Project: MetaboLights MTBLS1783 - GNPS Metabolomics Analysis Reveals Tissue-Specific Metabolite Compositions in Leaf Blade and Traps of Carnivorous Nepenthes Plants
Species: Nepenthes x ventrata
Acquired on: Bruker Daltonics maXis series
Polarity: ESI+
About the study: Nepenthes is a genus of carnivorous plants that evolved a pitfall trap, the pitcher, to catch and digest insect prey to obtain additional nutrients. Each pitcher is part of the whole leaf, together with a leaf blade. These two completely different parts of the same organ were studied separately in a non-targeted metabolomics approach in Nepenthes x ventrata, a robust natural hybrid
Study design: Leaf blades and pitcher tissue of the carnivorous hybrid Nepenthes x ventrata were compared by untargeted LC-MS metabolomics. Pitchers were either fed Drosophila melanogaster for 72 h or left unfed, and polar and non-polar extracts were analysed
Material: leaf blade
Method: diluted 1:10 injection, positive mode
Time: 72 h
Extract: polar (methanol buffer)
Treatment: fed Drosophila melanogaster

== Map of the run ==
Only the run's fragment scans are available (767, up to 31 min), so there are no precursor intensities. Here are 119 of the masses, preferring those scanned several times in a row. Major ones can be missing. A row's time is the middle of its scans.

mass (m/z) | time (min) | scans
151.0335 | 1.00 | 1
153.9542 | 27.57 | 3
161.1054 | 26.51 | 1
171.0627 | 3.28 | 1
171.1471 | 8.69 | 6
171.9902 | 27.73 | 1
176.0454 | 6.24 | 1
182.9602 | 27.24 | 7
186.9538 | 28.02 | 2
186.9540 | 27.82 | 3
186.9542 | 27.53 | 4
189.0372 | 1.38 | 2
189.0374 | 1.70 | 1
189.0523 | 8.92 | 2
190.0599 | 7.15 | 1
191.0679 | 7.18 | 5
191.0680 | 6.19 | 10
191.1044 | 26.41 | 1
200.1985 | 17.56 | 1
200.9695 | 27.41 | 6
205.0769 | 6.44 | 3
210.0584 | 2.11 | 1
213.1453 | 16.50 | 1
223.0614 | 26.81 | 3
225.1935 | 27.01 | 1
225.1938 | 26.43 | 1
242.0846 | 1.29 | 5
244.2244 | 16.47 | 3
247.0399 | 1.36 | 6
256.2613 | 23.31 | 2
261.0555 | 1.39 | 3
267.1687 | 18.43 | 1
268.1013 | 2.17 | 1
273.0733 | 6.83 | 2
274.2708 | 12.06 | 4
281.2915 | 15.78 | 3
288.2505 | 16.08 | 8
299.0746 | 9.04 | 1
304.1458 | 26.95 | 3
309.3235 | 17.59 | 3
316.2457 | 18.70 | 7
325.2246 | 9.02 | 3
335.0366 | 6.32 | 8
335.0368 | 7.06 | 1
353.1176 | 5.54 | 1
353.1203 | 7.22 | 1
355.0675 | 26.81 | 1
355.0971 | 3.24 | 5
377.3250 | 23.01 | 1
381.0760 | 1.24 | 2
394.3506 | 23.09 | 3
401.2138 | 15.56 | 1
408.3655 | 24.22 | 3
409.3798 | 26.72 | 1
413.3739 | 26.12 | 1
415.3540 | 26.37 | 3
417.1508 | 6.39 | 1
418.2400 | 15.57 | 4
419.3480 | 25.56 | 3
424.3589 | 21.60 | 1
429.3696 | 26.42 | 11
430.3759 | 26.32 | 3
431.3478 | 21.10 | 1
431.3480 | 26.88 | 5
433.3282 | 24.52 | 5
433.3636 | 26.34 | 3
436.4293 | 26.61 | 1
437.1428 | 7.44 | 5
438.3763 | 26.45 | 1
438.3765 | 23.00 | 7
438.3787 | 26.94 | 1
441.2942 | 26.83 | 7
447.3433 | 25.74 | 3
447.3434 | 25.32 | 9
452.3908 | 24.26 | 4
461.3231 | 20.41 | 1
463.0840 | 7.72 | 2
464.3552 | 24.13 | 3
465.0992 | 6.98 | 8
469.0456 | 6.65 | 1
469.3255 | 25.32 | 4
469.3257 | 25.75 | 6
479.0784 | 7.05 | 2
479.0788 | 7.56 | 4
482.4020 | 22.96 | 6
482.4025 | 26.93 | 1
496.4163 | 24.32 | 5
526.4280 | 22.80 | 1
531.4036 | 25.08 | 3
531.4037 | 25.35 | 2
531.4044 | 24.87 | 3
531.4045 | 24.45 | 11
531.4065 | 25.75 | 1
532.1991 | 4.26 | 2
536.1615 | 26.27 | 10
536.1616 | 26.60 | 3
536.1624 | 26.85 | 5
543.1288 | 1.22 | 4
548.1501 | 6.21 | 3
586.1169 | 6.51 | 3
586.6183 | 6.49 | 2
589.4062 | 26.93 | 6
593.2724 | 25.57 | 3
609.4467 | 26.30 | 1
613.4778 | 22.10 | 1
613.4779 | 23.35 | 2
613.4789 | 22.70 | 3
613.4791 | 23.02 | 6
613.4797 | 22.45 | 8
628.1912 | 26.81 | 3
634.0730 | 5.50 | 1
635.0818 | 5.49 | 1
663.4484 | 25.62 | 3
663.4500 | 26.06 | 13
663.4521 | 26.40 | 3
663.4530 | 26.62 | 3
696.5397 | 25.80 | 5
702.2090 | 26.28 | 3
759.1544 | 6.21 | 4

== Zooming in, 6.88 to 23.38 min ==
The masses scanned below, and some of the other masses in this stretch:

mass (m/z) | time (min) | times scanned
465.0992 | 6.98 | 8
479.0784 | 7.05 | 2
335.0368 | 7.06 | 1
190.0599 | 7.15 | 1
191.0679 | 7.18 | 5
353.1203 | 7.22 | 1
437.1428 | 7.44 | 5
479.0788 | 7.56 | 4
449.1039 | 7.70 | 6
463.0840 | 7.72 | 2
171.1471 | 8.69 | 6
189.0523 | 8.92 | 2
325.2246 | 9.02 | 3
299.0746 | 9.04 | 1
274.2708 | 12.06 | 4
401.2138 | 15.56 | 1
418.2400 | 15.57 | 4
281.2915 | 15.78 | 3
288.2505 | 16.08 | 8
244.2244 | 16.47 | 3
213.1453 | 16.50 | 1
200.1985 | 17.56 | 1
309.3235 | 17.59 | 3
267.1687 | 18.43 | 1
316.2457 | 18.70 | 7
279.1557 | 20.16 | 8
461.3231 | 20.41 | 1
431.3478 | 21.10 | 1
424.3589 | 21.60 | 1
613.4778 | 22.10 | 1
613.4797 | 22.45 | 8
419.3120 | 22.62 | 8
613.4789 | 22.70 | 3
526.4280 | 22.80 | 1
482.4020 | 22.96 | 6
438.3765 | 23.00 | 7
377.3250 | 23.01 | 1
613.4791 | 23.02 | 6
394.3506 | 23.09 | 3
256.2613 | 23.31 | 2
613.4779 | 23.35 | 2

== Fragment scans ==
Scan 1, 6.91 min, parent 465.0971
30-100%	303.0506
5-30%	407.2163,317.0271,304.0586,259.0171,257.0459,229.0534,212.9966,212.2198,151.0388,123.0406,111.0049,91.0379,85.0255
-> Best ion formula, uncertain: C21H21O12+. This scan alone may not settle the call. Estimated probability 0.84.
Assigned peaks: 317.0271 C15H9O8+; 304.0586 C15H12O7+•; 303.0506 C15H11O7+; 257.0459 C14H9O5+; 229.0534 C6H13O9+; 151.0388 C8H7O3+; 91.0379 C3H7O3+

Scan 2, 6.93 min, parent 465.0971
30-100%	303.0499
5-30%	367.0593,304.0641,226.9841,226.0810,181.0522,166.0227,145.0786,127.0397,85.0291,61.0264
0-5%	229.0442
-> Composition C21H21O12+; not identified further. Estimated probability 0.96. Class: Flavonoids. This scan alone may not settle the call.
Assigned peaks: 303.0499 C15H11O7+; 127.0397 C6H7O3+; 85.0291 C4H5O2+

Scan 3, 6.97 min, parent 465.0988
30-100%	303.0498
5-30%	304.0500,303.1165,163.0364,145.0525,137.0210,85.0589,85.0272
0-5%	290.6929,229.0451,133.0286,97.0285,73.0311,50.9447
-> Composition C21H21O12+; not identified further. This scan alone may not settle the call. Estimated probability 0.97.
Assigned peaks: 303.0498 C15H11O7+; 133.0286 C8H5O2+; 97.0285 C5H5O2+; 85.0272 C4H5O2+

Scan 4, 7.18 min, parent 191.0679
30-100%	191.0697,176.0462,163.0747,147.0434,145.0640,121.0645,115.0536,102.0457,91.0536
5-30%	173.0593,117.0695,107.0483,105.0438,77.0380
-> Composition C11H11O3+; not identified further. Estimated probability 1.00.
Assigned peaks: 191.0697 precursor; 176.0462 C10H8O3+•; 173.0593 C11H9O2+ (loss of H2O); 163.0747 C10H11O2+ (loss of CO); 147.0434 C9H7O2+ (loss of C2H4O); 145.0640 C10H9O+ (loss of CH2O2); 121.0645 C8H9O+ (loss of C3H2O2); 117.0695 C9H9+ (loss of C2H2O3); 115.0536 C9H7+ (loss of C2H4O3); 107.0483 C7H7O+ (loss of C4H4O2); 102.0457 C8H6+•; 91.0536 C7H7+; 77.0380 C6H5+

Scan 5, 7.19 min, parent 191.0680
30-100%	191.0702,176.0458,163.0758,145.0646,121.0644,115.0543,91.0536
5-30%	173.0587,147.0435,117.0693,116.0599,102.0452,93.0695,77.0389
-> C11H11O3+; most likely C11H10O3 as [M+H]+. No structure assigned. Estimated probability 0.96.
Assigned peaks: 191.0702 precursor; 176.0458 C10H8O3+•; 173.0587 C11H9O2+ (loss of H2O); 163.0758 C10H11O2+ (loss of CO); 147.0435 C9H7O2+ (loss of C2H4O); 145.0646 C10H9O+ (loss of CH2O2); 121.0644 C8H9O+ (loss of C3H2O2); 117.0693 C9H9+ (loss of C2H2O3); 115.0543 C9H7+ (loss of C2H4O3); 102.0452 C8H6+•; 93.0695 C7H9+ (loss of C4H2O3); 91.0536 C7H7+; 77.0389 C6H5+

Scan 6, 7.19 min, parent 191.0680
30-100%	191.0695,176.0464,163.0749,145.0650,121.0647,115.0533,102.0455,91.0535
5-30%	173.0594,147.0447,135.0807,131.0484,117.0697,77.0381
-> Composition C11H11O3+; not identified further. Estimated probability 1.00.
Assigned peaks: 191.0695 precursor; 176.0464 C10H8O3+•; 173.0594 C11H9O2+ (loss of H2O); 163.0749 C10H11O2+ (loss of CO); 147.0447 C9H7O2+ (loss of C2H4O); 145.0650 C10H9O+ (loss of CH2O2); 135.0807 C9H11O+ (loss of C2O2); 131.0484 C9H7O+ (loss of C2H4O2); 121.0647 C8H9O+ (loss of C3H2O2); 117.0697 C9H9+ (loss of C2H2O3); 115.0533 C9H7+ (loss of C2H4O3); 102.0455 C8H6+•; 91.0535 C7H7+; 77.0381 C6H5+

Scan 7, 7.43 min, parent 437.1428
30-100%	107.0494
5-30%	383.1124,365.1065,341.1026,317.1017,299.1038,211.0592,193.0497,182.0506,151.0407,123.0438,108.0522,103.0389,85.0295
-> Tentatively Nothofagin, O=C(CCc1ccc(O)cc1)c1c(O)cc(O)c(C2OC(CO)C(O)C(O)C2O)c1O (C21H24O10, [M+H]+). Estimated probability 0.54.
Assigned peaks: 383.1124 C21H19O7+ (loss of 3 H2O); 341.1026 C19H17O6+; 317.1017 C17H17O6+; 211.0592 C10H11O5+; 193.0497 C10H9O4+; 123.0438 C7H7O2+; 107.0494 C7H7O+; 103.0389 C4H7O3+; 85.0295 C4H5O2+
Candidates for C21H24O10 [M+H]+, with the chance of each: Nothofagin, O=C(CCc1ccc(O)cc1)c1c(O)cc(O)c(C2OC(CO)C(O)C(O)C2O)c1O 54%; not listed 46%

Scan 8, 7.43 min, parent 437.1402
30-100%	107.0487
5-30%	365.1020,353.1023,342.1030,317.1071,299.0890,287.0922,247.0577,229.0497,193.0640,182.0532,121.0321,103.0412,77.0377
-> C21H25O10+; most likely C21H24O10 as [M+H]+. No structure assigned. Estimated probability 0.74.
Assigned peaks: 365.1020 C21H17O6+; 353.1023 C20H17O6+; 299.0890 C17H15O5+; 287.0922 C16H15O5+; 247.0577 C13H11O5+; 229.0497 C13H9O4+; 193.0640 C14H9O+; 107.0487 C7H7O+; 77.0377 C6H5+
Candidates for C21H24O10 [M+H]+, with the chance of each: Phloridzin, O=C(CCc1ccc(O)cc1)c1c(O)cc(O)cc1OC1OC(CO)C(O)C(O)C1O 11%; Nothofagin, O=C(CCc1ccc(O)cc1)c1c(O)cc(O)c(C2OC(CO)C(O)C(O)C2O)c1O 8%; not listed 81%

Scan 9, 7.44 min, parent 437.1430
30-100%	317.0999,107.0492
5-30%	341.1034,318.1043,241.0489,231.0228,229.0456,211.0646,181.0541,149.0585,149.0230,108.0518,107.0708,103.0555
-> Tentatively Nothofagin, O=C(CCc1ccc(O)cc1)c1c(O)cc(O)c(C2OC(CO)C(O)C(O)C2O)c1O or a related isomer (C21H24O10, [M+H]+). Estimated probability 0.58.
Assigned peaks: 341.1034 C19H17O6+; 317.0999 C17H17O6+; 241.0489 C14H9O4+; 149.0585 C9H9O2+; 149.0230 C8H5O3+; 107.0708 C4H11O3+; 107.0492 C7H7O+
Candidates for C21H24O10 [M+H]+, with the chance of each: Nothofagin, O=C(CCc1ccc(O)cc1)c1c(O)cc(O)c(C2OC(CO)C(O)C(O)C2O)c1O 10%; O=C(CCc1ccc(O)cc1)c1c(O)cc(O)cc1OOC1COC(CO)C(O)C1O 3%; O=C(CCc1ccc(O)cc1)c1c(O)cc(O)cc1OC1OC(O)C(O)C(CO)C1O 3%; not listed 84%

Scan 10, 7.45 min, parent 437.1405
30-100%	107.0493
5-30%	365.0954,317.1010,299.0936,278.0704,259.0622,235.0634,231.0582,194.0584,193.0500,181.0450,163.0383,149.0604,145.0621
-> Tentatively Nothofagin, O=C(CCc1ccc(O)cc1)c1c(O)cc(O)c(C2OC(CO)C(O)C(O)C2O)c1O or a related isomer (C21H24O10, [M+H]+). Estimated probability 0.58.
Assigned peaks: 317.1010 C17H17O6+; 194.0584 C10H10O4+•; 193.0500 C10H9O4+; 163.0383 C9H7O3+; 149.0604 C9H9O2+; 107.0493 C7H7O+
Candidates for C21H24O10 [M+H]+, with the chance of each: Nothofagin, O=C(CCc1ccc(O)cc1)c1c(O)cc(O)c(C2OC(CO)C(O)C(O)C2O)c1O 9%; Phloridzin, O=C(CCc1ccc(O)cc1)c1c(O)cc(O)cc1OC1OC(CO)C(O)C(O)C1O 8%; not listed 83%

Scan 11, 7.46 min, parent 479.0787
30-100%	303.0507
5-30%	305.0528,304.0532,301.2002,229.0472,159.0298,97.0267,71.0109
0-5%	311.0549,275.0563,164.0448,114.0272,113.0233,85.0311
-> Tentatively Quercetin-3-O-glucuronide, O=C(O)C1OC(Oc2c(-c3ccc(O)c(O)c3)oc3cc(O)cc(O)c3c2=O)C(O)C(O)C1O or a related isomer (C21H18O13, [M+H]+). Estimated probability 0.63. Class: Flavonoids. This scan alone may not settle the call.
Assigned peaks: 311.0549 C17H11O6+; 303.0507 C15H11O7+; 275.0563 C14H11O6+; 113.0233 C5H5O3+
Candidates for C21H18O13 [M+H]+, with the chance of each: Quercetin-3-O-glucuronide, O=C(O)C1OC(Oc2c(-c3ccc(O)c(O)c3)oc3cc(O)cc(O)c3c2=O)C(O)C(O)C1O 24%; O=C(O)C(O)C1OC(Oc2c(-c3ccc(O)c(O)c3)oc3cc(O)cc(O)c3c2=O)C(O)C1O (in silico) 3%; not listed 73%

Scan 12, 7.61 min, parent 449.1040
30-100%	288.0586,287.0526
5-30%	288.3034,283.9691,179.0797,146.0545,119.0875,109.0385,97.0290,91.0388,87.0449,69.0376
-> Composition C21H21O11+; not identified further. Estimated probability 0.96. Class: Flavonoids.
Assigned peaks: 287.0526 C15H11O6+; 97.0290 C5H5O2+; 91.0388 C3H7O3+; 87.0449 C4H7O2+

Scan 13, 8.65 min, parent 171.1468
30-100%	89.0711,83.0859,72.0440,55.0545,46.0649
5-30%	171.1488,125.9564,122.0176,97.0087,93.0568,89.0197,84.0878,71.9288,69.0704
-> C9H19N2O+; most likely C9H18N2O as [M+H]+. No structure assigned. Estimated probability 0.96. Class: Organic carbonic acids and derivatives.
Assigned peaks: 171.1488 precursor; 89.0711 C3H9N2O+ (loss of C6H10); 83.0859 C6H11+ (loss of C3H8N2O); 72.0440 C3H6NO+ (loss of C6H13N); 69.0704 C5H9+; 55.0545 C4H7+; 46.0649 C2H8N+
Candidates for C9H18N2O [M+H]+, with the chance of each: 3-Cyclohexyl-1,1-dimethylurea, CN(C)C(=O)NC1CCCCC1 38%; not listed 62%

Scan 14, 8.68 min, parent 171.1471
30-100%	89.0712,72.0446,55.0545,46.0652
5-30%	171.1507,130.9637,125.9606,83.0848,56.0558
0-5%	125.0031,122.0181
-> C9H19N2O+; most likely C9H18N2O as [M+H]+. No structure assigned. Estimated probability 0.97. Class: Organic carbonic acids and derivatives.
Assigned peaks: 171.1507 precursor; 89.0712 C3H9N2O+ (loss of C6H10); 83.0848 C6H11+ (loss of C3H8N2O); 72.0446 C3H6NO+ (loss of C6H13N); 55.0545 C4H7+; 46.0652 C2H8N+
Candidates for C9H18N2O [M+H]+, with the chance of each: 3-Cyclohexyl-1,1-dimethylurea, CN(C)C(=O)NC1CCCCC1 38%; not listed 62%

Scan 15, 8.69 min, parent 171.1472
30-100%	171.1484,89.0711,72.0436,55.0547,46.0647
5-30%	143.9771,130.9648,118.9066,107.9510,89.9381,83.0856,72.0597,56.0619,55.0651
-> C9H19N2O+; most likely C9H18N2O as [M+H]+. No structure assigned. Estimated probability 0.95.
Assigned peaks: 171.1484 precursor; 89.0711 C3H9N2O+ (loss of C6H10); 83.0856 C6H11+ (loss of C3H8N2O); 72.0436 C3H6NO+ (loss of C6H13N); 55.0547 C4H7+; 46.0647 C2H8N+
Candidates for C9H18N2O [M+H]+, with the chance of each: 3-Cyclohexyl-1,1-dimethylurea, CN(C)C(=O)NC1CCCCC1 37%; not listed 63%

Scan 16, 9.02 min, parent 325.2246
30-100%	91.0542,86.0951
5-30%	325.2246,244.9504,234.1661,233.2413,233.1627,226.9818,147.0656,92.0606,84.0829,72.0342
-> Denatonium, CC[N+](CC)(CC(=O)Nc1c(C)cccc1C)Cc1ccccc1 or a close isomer (C21H29N2O, [M]+). Estimated probability 0.93. Class: Carboxylic acids and derivatives.
Assigned peaks: 325.2246 precursor; 233.1627 C14H21N2O+ (loss of C7H8); 92.0606 C7H8+•; 91.0542 C7H7+; 86.0951 C5H12N+
Candidates for C21H29N2O [M]+, with the chance of each: Denatonium, CC[N+](CC)(CC(=O)Nc1c(C)cccc1C)Cc1ccccc1 44%; not listed 56%

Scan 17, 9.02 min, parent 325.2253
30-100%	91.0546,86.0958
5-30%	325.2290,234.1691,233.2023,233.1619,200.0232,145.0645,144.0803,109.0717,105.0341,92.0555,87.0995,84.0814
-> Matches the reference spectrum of Denatonium. Formula C21H29N2O, ion [M]+, structure CC[N+](CC)(CC(=O)Nc1c(C)cccc1C)Cc1ccccc1.
Assigned peaks: 325.2290 precursor; 91.0546 C7H7+ benzyl/tropylium; 86.0958 C5H12N+; 84.0814 C5H10N+

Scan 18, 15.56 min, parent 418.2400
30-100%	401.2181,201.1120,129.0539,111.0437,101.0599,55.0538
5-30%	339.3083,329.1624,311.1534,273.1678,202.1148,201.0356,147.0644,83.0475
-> Composition C20H36NO8+; not identified further. Estimated probability 1.00.
Assigned peaks: 401.2181 C20H33O8+ (loss of NH3); 273.1678 C14H25O5+; 201.1120 C10H17O4+; 147.0644 C6H11O4+; 129.0539 C6H9O3+; 111.0437 C6H7O2+; 101.0599 C5H9O2+; 55.0538 C4H7+

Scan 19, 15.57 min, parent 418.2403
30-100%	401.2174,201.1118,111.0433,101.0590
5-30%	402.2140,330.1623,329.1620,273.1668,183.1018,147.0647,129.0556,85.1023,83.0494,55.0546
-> Composition C20H36NO8+; not identified further. Estimated probability 1.00.
Assigned peaks: 402.2140 C19H32NO8+ (loss of CH4); 401.2174 C20H33O8+ (loss of NH3); 201.1118 C10H17O4+; 183.1018 C10H15O3+; 147.0647 C6H11O4+; 111.0433 C6H7O2+; 101.0590 C5H9O2+; 83.0494 C5H7O+; 55.0546 C4H7+

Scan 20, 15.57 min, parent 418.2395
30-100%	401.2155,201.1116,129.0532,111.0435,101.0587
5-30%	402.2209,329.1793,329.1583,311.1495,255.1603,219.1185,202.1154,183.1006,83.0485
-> Composition C20H36NO8+; not identified further. Estimated probability 1.00.
Assigned peaks: 401.2155 C20H33O8+ (loss of NH3); 329.1583 C16H25O7+ (loss of C4H11NO); 255.1603 C14H23O4+; 201.1116 C10H17O4+; 183.1006 C10H15O3+; 129.0532 C6H9O3+; 111.0435 C6H7O2+; 101.0587 C5H9O2+; 83.0485 C5H7O+

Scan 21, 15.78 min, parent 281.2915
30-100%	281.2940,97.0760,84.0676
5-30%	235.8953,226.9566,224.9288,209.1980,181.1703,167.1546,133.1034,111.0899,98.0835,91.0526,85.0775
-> C18H37N2+; most likely C18H36N2 as [M+H]+. No structure assigned. Estimated probability 0.92.
Assigned peaks: 281.2940 precursor; 181.1703 C11H21N2+; 167.1546 C10H19N2+; 97.0760 C5H9N2+
Candidates for C18H36N2 [M+H]+, with the chance of each: 2-pentadecyl-4,5-dihydro-1H-imidazole, CCCCCCCCCCCCCCCC1=NCCN1 48%; not listed 52%

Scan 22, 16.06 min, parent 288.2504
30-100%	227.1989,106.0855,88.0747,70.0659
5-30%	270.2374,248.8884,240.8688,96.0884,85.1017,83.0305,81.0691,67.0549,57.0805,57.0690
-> Lauryl diethanolamide, CCCCCCCCCCCC(=O)N(CCO)CCO or a close isomer (C16H33NO3, [M+H]+). Estimated probability 0.94. Class: Fatty Acyls.
Assigned peaks: 227.1989 C14H27O2+ (loss of C2H7NO); 106.0855 C4H12NO2+; 88.0747 C4H10NO+; 85.1017 C6H13+; 81.0691 C6H9+; 70.0659 C4H8N+; 67.0549 C5H7+; 57.0690 C4H9+
Candidates for C16H33NO3 [M+H]+, with the chance of each: Lauryl diethanolamide, CCCCCCCCCCCC(=O)N(CCO)CCO 15%; not listed 85%

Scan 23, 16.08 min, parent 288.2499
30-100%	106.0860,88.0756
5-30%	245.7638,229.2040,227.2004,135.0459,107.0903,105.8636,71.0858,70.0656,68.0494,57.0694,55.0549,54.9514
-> Lauryl diethanolamide, CCCCCCCCCCCC(=O)N(CCO)CCO or a close isomer (C16H33NO3, [M+H]+). Estimated probability 0.93. Class: Fatty Acyls.
Assigned peaks: 227.2004 C14H27O2+ (loss of C2H7NO); 106.0860 C4H12NO2+; 88.0756 C4H10NO+; 71.0858 C5H11+; 70.0656 C4H8N+; 68.0494 C4H6N+; 57.0694 C4H9+; 55.0549 C4H7+
Candidates for C16H33NO3 [M+H]+, with the chance of each: Lauryl diethanolamide, CCCCCCCCCCCC(=O)N(CCO)CCO 15%; not listed 85%

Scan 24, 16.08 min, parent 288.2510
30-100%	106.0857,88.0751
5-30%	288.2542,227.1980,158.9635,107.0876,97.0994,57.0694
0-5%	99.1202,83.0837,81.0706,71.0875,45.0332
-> Neutral formula C16H33NO3 ([M+H]+); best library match Lauryl diethanolamide, SMILES CCCCCCCCCCCC(=O)N(CCO)CCO. Chain, branch and double-bond positions are not determined.
Assigned peaks: 288.2542 precursor; 106.0857 C4H12NO2+; 88.0751 C4H10NO+; 81.0706 C6H9+; 57.0694 C4H9+

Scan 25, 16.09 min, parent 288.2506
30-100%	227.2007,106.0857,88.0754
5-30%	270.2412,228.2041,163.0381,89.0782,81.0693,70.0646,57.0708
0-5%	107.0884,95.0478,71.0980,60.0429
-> Lauryl diethanolamide, C16H33NO3, [M+H]+, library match (level 2). SMILES CCCCCCCCCCCC(=O)N(CCO)CCO Chain, branch and double-bond positions are not determined.
Assigned peaks: 270.2412 C16H32NO2+ (loss of H2O); 227.2007 C14H27O2+ (loss of C2H7NO); 106.0857 C4H12NO2+; 88.0754 C4H10NO+; 81.0693 C6H9+; 70.0646 C4H8N+; 57.0708 C4H9+

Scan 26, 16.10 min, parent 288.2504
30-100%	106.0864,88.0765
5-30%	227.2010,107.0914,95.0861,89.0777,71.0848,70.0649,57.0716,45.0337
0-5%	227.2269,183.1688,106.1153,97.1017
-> Lauryl diethanolamide, CCCCCCCCCCCC(=O)N(CCO)CCO or a close isomer (C16H33NO3, [M+H]+). Estimated probability 0.95. Class: Fatty Acyls.
Assigned peaks: 227.2010 C14H27O2+ (loss of C2H7NO); 106.0864 C4H12NO2+; 97.1017 C7H13+; 95.0861 C7H11+; 88.0765 C4H10NO+; 71.0848 C5H11+; 70.0649 C4H8N+; 45.0337 C2H5O+
Candidates for C16H33NO3 [M+H]+, with the chance of each: Lauryl diethanolamide, CCCCCCCCCCCC(=O)N(CCO)CCO 15%; not listed 85%

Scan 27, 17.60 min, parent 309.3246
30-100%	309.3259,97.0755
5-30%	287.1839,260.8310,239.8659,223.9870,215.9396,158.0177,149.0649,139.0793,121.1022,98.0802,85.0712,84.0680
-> Tentatively 2-heptadecyl-4,5-dihydro-1H-imidazole, CCCCCCCCCCCCCCCCCC1=NCCN1 or a related isomer (C20H40N2, [M+H]+).

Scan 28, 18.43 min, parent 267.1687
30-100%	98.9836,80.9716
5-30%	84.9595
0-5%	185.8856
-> Composition C12H28O4P+; not identified further. This scan alone may not settle the call. Estimated probability 0.90.
Assigned peaks: 98.9836 H4O4P+
Candidates for C12H27O4P [M+H]+, with the chance of each: Tributyl phosphate, CCCCOP(=O)(OCCCC)OCCCC 18%; Triisobutyl phosphate, CC(C)COP(=O)(OCC(C)C)OCC(C)C 3%; not listed 79%

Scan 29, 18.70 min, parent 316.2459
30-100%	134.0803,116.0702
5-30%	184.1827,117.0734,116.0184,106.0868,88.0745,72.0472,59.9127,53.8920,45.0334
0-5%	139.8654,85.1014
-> Composition C17H34NO4+; not identified further. Estimated probability 1.00. Class: Fatty Acyls.
Assigned peaks: 134.0803 C5H12NO3+; 116.0702 C5H10NO2+; 106.0868 C4H12NO2+; 88.0745 C4H10NO+; 85.1014 C6H13+; 45.0334 C2H5O+

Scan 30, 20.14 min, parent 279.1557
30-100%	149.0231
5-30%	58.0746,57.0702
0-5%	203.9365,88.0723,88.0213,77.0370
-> Best ion formula, uncertain: C14H24NaO4+.

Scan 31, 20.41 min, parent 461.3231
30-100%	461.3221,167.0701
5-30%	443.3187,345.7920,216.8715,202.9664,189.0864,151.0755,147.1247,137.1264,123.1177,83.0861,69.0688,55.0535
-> Best ion formula, uncertain: C28H45O5+. Estimated probability 0.60.
Assigned peaks: 461.3221 precursor; 167.0701 C9H11O3+; 151.0755 C9H11O2+; 123.1177 C9H15+; 83.0861 C6H11+; 69.0688 C5H9+; 55.0535 C4H7+

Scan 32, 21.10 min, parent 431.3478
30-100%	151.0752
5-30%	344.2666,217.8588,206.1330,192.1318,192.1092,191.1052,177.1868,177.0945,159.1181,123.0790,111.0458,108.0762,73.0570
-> Best ion formula, uncertain: C28H47O3+. This scan alone may not settle the call. Estimated probability 0.84.
Assigned peaks: 191.1052 C12H15O2+; 151.0752 C9H11O2+; 123.0790 C8H11O+

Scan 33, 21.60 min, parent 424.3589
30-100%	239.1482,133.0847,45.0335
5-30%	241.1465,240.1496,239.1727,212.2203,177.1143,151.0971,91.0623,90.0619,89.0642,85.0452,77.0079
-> Tentatively Laureth-5, CCCCCCCCCCCCOCCOCCOCCOCCOCCO or a related isomer (C22H46O6, [M+NH4]+). This scan alone may not settle the call. Estimated probability 0.67.
Assigned peaks: 239.1482 C10H23O6+; 151.0971 C6H15O4+; 45.0335 C2H5O+
Candidates for C22H46O6 [M+NH4]+, with the chance of each: Laureth-5, CCCCCCCCCCCCOCCOCCOCCOCCOCCO 38%; not listed 62%

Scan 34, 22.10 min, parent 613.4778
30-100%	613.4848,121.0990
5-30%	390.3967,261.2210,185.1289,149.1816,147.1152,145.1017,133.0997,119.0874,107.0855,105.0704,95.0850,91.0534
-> Best ion formula, uncertain: C39H65O5+.

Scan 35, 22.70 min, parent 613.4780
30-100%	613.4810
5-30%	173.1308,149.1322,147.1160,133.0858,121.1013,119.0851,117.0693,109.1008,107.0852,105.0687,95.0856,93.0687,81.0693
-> Best ion formula, uncertain: C39H65O5+.
Assigned peaks: 613.4810 precursor; 173.1308 C13H17+; 149.1322 C11H17+; 147.1160 C11H15+; 121.1013 C9H13+; 119.0851 C9H11+; 117.0693 C9H9+; 109.1008 C8H13+; 107.0852 C8H11+; 105.0687 C8H9+; 95.0856 C7H11+; 93.0687 C7H9+; 81.0693 C6H9+

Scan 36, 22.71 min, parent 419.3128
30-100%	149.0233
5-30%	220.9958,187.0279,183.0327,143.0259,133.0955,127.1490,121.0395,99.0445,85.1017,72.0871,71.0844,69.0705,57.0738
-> C26H43O4+; most likely C26H42O4 as [M+H]+. No structure assigned. Estimated probability 0.73.
Assigned peaks: 149.0233 C8H5O3+; 127.1490 C9H19+; 99.0445 C5H7O2+; 85.1017 C6H13+; 71.0844 C5H11+; 69.0705 C5H9+
Candidates for C26H42O4 [M+H]+, with the chance of each: Diisononyl phthalate, CC(C)CCCCCCOC(=O)c1ccccc1C(=O)OCCCCCCC(C)C 7%; bis(4,6-dimethylheptyl) benzene-1,2-dicarboxylate, CC(C)CC(C)CCCOC(=O)c1ccccc1C(=O)OCCCC(C)CC(C)C 5%; Octyl decyl phthalate, CCCCCCCCCCOC(=O)c1ccccc1C(=O)OCCCCCCCC 3%; not listed 85%

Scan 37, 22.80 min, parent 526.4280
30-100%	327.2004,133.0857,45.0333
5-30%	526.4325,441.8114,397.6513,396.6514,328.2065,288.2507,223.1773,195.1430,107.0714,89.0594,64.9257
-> C27H60NO8+; most likely C27H56O8 as [M+NH4]+. No structure assigned. Estimated probability 0.90. Class: Organooxygen compounds. This scan alone may not settle the call.
Assigned peaks: 526.4325 precursor; 327.2004 C14H31O8+; 288.2507 C16H34NO3+; 45.0333 C2H5O+

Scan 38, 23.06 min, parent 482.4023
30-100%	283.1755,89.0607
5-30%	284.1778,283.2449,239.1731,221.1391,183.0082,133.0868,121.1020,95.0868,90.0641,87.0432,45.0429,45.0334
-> C25H56NO7+; most likely C25H52O7 as [M+NH4]+. No structure assigned. This scan alone may not settle the call. Estimated probability 0.80.
Assigned peaks: 283.1755 C12H27O7+; 121.1020 C9H13+; 87.0432 C4H7O2+; 45.0334 C2H5O+
Candidates for C25H52O7 [M+NH4]+, with the chance of each: CCCCCCCCCCCCCOCCOCCOCCOCCOCCOCCO 9%; CCCCCCCCCCCC(C)OCCOCCOCCOCCOCCOCCO (in silico) 5%; not listed 86%

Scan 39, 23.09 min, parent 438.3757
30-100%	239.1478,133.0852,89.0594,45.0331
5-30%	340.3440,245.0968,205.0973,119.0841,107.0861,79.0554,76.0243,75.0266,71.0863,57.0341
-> Best ion formula, uncertain: C23H52NO6+. Estimated probability 0.60.
Assigned peaks: 239.1478 C10H23O6+; 119.0841 C9H11+; 107.0861 C8H11+; 71.0863 C5H11+; 57.0341 C3H5O+; 45.0331 C2H5O+
Candidates for C23H48O6 [M+NH4]+, with the chance of each: 2-[2-[2-[2-(2-tridecoxyethoxy)ethoxy]ethoxy]ethoxy]ethanol, CCCCCCCCCCCCCOCCOCCOCCOCCOCCO 39%; not listed 61%

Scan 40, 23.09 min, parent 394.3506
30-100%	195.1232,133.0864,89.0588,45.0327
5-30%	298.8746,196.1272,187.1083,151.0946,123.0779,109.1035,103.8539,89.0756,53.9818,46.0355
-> Best ion formula, uncertain: C21H48NO5+. Estimated probability 0.56.
Assigned peaks: 195.1232 C8H19O5+; 45.0327 C2H5O+
Candidates for C21H44O5 [M+NH4]+, with the chance of each: 2-[2-[2-(2-tridecoxyethoxy)ethoxy]ethoxy]ethanol, CCCCCCCCCCCCCOCCOCCOCCOCCO 39%; not listed 61%

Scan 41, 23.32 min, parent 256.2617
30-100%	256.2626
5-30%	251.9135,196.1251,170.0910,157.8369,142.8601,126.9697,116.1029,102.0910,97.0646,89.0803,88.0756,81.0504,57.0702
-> C16H34NO+; most likely C16H33NO as [M+H]+. No structure assigned.

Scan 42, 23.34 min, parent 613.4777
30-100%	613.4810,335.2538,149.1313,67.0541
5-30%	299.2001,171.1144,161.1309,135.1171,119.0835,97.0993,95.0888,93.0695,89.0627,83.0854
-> Best ion formula, uncertain: C39H65O5+.
Assigned peaks: 613.4810 precursor; 299.2001 C20H27O2+; 161.1309 C12H17+; 149.1313 C11H17+; 135.1171 C10H15+; 93.0695 C7H9+; 83.0854 C6H11+; 67.0541 C5H7+

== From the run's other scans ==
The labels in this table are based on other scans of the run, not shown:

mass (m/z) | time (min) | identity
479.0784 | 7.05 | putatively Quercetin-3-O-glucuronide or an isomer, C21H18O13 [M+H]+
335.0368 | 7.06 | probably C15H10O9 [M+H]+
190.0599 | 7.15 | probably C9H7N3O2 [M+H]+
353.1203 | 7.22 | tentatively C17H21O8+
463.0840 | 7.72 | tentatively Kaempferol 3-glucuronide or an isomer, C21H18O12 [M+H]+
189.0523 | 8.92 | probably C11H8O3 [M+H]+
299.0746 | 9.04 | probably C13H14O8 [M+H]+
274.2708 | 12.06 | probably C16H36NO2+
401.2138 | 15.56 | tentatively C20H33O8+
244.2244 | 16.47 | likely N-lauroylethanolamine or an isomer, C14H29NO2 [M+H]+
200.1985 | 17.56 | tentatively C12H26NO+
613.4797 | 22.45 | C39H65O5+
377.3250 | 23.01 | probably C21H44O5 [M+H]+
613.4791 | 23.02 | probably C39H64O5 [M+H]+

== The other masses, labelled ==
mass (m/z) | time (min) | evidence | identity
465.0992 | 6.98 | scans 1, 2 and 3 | tentatively C21H21O12+
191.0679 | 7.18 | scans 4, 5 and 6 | probably C11H10O3 [M+H]+
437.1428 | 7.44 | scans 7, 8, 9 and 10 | tentatively Nothofagin, C21H24O10 [M+H]+
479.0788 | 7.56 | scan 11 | tentatively Quercetin-3-O-glucuronide or an isomer, C21H18O13 [M+H]+
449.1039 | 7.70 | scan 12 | C21H21O11+
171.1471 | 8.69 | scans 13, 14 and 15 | probably C9H18N2O [M+H]+
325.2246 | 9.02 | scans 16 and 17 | Denatonium or an isomer, C21H29N2O [M]+, usually a lab contaminant
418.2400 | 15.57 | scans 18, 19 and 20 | C20H36NO8+
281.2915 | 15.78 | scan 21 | probably C18H36N2 [M+H]+
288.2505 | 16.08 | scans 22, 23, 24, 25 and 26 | Lauryl diethanolamide or an isomer, C16H33NO3 [M+H]+, usually a lab contaminant
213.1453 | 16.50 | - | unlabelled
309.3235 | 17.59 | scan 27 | tentatively 2-heptadecyl-4,5-dihydro-1H-imidazole or an isomer, C20H40N2 [M+H]+, usually a lab contaminant
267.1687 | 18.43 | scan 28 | probably C12H28O4P+
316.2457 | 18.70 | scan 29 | C17H34NO4+
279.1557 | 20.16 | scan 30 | tentatively C14H24NaO4+
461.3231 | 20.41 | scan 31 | tentatively C28H45O5+
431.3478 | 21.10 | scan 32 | tentatively C28H47O3+
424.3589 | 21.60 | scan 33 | tentatively Laureth-5 or an isomer, C22H46O6 [M+NH4]+, usually a lab contaminant
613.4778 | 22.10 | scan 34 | tentatively C39H65O5+
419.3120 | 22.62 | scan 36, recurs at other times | probably C26H42O4 [M+H]+ (perhaps background, or a peak's tail)
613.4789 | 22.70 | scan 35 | tentatively C39H65O5+
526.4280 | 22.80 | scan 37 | probably C27H56O8 [M+NH4]+
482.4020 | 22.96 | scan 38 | probably C25H52O7 [M+NH4]+
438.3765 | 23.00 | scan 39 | tentatively C23H52NO6+
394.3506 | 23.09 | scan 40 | tentatively C21H48NO5+
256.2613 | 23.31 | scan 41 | probably C16H33NO [M+H]+
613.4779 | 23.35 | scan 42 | tentatively C39H65O5+